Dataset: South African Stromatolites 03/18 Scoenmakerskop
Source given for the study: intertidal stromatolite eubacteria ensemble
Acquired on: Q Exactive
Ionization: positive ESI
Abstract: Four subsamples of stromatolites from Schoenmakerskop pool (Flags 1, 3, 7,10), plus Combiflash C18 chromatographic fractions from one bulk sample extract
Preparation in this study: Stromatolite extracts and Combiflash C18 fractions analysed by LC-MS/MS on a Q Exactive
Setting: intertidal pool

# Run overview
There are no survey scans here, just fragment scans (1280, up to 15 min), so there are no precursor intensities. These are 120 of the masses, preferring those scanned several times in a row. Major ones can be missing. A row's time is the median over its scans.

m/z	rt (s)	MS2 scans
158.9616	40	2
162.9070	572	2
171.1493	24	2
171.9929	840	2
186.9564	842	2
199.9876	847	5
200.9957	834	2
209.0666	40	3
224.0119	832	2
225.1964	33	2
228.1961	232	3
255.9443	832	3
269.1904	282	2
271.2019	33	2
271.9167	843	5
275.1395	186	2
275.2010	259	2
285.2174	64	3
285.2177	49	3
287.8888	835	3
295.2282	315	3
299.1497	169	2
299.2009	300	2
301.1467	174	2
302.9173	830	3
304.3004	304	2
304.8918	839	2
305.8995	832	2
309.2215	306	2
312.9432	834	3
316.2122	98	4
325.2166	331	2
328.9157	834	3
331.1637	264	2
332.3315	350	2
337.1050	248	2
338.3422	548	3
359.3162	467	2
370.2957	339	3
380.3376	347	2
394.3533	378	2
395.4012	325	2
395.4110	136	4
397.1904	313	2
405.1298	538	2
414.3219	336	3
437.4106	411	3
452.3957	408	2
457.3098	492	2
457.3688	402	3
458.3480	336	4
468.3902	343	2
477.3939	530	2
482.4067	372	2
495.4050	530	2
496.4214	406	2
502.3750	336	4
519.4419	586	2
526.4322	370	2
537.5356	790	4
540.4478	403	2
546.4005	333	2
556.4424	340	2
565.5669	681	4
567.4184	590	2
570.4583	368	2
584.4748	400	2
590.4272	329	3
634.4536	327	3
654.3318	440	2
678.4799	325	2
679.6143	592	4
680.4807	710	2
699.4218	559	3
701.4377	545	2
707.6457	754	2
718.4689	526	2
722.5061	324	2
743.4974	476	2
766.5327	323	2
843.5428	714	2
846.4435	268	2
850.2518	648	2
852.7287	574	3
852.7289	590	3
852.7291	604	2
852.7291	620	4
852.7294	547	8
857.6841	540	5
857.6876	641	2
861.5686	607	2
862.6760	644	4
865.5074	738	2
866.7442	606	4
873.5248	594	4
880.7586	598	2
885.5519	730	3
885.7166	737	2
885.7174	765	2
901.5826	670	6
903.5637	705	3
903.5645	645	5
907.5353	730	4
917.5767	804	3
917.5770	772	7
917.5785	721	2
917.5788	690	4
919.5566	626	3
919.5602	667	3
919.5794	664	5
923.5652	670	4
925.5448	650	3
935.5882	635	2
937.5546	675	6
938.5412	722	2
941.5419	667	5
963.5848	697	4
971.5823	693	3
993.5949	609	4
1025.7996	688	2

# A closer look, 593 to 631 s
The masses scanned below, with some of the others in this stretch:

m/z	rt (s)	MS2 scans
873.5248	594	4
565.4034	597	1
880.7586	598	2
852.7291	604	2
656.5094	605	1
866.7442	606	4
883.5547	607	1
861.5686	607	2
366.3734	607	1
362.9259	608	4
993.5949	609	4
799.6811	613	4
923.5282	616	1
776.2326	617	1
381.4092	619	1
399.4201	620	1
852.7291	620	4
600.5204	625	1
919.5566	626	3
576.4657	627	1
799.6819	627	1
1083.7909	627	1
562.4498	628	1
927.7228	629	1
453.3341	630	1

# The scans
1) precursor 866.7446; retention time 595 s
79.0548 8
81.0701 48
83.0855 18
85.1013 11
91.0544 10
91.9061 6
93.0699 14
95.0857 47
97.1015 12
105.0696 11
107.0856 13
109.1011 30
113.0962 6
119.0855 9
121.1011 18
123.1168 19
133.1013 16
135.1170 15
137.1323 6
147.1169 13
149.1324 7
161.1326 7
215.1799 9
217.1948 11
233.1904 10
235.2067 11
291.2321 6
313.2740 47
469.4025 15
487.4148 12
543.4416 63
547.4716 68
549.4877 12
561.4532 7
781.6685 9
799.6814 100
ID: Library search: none. No formula scored well. Low-mass fragments fit 123.1168 C9H15+, 109.1011 C8H13+, 95.0857 C7H11+, 83.0855 C6H11+, 81.0701 C6H9+.

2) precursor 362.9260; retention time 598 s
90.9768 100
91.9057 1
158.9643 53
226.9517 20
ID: Likely salt cluster ion. Confidence 0.80.

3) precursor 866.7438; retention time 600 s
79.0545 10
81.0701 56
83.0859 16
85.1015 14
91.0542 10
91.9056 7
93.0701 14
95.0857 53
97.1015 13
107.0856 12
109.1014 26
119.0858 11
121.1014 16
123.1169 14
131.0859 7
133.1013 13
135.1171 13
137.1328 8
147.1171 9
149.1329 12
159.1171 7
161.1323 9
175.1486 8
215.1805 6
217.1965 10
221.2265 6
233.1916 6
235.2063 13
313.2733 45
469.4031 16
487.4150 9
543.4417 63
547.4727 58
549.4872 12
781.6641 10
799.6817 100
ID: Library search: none. No formula scored well. Low-mass fragments fit 121.1014 C9H13+, 109.1014 C8H13+, 95.0857 C7H11+, 83.0859 C6H11+, 81.0701 C6H9+.

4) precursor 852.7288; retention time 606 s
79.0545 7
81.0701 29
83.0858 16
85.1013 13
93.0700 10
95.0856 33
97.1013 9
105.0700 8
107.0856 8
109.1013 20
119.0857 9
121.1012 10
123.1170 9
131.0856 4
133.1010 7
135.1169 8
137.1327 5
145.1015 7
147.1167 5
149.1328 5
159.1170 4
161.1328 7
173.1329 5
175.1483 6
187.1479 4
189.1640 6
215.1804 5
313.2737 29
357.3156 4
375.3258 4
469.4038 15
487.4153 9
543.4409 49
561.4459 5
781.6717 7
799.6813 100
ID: Tentative composition C51H98NO8+.

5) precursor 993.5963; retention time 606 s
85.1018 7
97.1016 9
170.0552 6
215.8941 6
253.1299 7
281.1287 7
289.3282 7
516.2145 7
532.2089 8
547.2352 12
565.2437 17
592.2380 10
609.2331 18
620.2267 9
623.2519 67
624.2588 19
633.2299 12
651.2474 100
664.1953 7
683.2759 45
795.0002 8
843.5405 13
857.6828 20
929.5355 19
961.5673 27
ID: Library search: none. No formula scored well. Low-mass fragments fit 97.1016 C7H13+, 85.1018 C6H13+.

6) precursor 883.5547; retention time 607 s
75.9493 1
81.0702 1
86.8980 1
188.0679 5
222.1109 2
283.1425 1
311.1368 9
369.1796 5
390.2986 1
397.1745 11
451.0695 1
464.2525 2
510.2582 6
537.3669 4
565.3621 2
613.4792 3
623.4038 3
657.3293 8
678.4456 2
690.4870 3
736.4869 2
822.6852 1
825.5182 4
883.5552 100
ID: Ion C50H76N4NaO8+, likely [M+Na]+ of C50H76N4O8; structure open. This ion alone may not settle the call. Confidence 0.75.

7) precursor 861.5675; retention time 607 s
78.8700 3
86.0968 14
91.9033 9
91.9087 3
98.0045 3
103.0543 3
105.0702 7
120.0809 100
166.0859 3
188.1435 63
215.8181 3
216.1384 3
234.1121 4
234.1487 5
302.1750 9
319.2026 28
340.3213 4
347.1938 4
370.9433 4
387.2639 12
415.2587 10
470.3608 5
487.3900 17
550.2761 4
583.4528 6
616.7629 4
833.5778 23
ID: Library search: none. No formula scored well. Low-mass fragments fit 120.0809 C8H10N+, 105.0702 C8H9+, 86.0968 C5H12N+. Commonly read as 120.0809 (phenylalanine immonium), though other structures fit.

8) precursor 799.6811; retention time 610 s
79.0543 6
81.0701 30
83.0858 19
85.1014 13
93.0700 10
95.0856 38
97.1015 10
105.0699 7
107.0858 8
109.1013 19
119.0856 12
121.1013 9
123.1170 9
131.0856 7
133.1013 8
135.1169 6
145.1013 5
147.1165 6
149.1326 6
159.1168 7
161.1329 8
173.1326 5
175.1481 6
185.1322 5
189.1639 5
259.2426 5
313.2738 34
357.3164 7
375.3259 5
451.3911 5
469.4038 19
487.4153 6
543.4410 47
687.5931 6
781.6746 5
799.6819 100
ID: Tentative composition C51H91O6+.

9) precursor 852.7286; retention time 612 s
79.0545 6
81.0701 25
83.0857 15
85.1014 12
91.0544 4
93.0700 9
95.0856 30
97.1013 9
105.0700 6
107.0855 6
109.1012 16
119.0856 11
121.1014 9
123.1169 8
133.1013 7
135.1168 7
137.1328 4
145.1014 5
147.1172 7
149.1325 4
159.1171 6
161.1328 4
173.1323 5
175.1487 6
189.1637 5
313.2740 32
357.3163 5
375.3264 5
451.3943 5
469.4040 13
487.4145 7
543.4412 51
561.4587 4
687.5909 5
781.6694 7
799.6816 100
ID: Tentative composition C51H98NO8+.

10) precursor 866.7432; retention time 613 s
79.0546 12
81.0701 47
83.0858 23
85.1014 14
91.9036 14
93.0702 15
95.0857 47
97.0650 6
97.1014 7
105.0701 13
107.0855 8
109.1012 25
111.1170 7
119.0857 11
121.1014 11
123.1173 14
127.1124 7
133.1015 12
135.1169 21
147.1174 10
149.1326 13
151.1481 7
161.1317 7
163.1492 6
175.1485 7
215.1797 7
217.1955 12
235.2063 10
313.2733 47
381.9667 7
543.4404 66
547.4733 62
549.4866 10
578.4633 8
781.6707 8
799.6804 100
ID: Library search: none. No formula scored well. Low-mass fragments fit 135.1169 C10H15+, 109.1012 C8H13+, 95.0857 C7H11+, 83.0858 C6H11+, 81.0701 C6H9+.

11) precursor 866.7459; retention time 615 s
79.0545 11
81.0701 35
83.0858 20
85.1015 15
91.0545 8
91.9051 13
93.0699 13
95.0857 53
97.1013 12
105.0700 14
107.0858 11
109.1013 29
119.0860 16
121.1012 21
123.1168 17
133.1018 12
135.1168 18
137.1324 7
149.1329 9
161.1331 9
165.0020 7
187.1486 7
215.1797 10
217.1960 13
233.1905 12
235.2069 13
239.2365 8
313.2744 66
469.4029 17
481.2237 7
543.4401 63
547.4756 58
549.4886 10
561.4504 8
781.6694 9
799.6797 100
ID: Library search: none. No formula scored well. Low-mass fragments fit 121.1012 C9H13+, 109.1013 C8H13+, 95.0857 C7H11+, 83.0858 C6H11+, 81.0701 C6H9+.

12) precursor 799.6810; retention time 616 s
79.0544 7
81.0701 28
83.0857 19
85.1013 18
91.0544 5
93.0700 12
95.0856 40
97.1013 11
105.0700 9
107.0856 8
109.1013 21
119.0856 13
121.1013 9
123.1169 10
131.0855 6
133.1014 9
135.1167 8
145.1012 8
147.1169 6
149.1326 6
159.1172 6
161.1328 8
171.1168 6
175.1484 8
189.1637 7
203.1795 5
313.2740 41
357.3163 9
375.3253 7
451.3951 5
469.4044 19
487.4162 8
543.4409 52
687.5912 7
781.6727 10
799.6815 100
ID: Tentative composition C51H91O6+.

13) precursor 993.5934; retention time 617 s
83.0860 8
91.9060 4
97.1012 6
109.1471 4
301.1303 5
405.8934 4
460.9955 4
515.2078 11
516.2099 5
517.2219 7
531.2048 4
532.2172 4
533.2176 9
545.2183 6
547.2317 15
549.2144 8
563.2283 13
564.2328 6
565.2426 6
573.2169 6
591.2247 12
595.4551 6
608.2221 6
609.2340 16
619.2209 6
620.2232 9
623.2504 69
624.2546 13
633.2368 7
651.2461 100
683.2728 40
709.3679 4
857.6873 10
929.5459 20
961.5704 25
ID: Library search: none. No formula scored well. Low-mass fragments fit 97.1012 C7H13+, 83.0860 C6H11+.

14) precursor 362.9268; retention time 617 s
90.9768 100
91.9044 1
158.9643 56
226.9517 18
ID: Likely salt cluster ion. Confidence 0.80.

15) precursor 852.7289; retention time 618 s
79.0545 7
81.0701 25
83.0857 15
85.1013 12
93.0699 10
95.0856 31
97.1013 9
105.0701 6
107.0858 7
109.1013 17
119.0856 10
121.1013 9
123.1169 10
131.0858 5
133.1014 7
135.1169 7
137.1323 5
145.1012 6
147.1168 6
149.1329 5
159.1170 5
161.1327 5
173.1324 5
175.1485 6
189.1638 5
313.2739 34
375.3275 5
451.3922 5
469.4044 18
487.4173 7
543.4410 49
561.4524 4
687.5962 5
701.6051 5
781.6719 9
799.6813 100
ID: Tentative composition C51H98NO8+.

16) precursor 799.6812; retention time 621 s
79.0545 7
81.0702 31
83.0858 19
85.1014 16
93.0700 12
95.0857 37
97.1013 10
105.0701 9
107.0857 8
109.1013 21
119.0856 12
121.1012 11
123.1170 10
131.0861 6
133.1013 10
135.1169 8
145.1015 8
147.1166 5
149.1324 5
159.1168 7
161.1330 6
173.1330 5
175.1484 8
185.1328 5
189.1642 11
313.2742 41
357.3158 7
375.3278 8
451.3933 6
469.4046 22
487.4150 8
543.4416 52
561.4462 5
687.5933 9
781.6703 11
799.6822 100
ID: Tentative composition C51H91O6+.

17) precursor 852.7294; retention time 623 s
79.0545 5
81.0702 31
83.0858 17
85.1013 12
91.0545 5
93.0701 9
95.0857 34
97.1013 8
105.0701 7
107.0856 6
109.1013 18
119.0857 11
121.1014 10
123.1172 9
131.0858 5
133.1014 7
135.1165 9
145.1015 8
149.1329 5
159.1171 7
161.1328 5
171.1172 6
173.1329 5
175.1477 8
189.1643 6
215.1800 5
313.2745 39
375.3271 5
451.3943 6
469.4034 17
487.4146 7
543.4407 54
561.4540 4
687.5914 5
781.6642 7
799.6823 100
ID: Tentative composition C51H98NO8+.

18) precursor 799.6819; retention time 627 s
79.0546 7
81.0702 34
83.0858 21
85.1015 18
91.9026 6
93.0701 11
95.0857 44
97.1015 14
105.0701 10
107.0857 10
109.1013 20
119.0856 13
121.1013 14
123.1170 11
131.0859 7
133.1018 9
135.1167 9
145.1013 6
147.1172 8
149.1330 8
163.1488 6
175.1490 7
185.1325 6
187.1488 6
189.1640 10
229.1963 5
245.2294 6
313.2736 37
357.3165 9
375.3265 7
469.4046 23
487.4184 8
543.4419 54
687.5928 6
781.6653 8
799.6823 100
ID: Tentative composition C51H91O6+.

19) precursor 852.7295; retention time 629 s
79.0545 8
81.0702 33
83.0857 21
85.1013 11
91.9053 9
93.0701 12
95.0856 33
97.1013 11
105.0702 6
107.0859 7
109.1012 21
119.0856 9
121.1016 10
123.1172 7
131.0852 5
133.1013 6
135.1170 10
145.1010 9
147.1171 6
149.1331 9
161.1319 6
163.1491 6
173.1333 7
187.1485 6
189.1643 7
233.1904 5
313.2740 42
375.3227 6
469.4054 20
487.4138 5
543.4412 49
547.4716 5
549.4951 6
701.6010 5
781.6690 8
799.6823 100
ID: Tentative composition C51H98NO8+.

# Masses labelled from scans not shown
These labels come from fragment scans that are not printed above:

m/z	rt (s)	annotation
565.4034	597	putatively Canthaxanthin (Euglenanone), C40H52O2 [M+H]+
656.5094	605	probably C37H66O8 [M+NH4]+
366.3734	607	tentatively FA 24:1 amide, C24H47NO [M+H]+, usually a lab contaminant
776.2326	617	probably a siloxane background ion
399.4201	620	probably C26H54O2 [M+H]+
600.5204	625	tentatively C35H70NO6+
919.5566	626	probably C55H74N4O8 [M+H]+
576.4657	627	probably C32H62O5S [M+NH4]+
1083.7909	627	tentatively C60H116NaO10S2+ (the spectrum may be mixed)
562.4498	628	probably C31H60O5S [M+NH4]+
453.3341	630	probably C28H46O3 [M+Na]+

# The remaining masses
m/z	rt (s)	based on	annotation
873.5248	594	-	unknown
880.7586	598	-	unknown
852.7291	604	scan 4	tentatively C51H98NO8+
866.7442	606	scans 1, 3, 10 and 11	unknown
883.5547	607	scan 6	probably C50H76N4O8 [M+Na]+
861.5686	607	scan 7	unknown
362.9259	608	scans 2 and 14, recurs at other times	probably a salt cluster ion (perhaps background, or a peak's tail)
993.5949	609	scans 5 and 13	unknown
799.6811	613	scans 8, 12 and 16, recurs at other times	tentatively C51H91O6+ (perhaps background, or a peak's tail)
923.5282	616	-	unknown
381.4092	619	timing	probably [M+H-H2O]+ of the molecule that gives 399.4201 (C26H54O2)
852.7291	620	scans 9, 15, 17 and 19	tentatively C51H98NO8+
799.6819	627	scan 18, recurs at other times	tentatively C51H91O6+ (perhaps background, or a peak's tail)
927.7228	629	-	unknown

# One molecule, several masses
- At 620 s, 2 masses probably come from one molecule, C26H54O2: 399.4201 [M+H]+ and 381.4092 [M+H-H2O]+.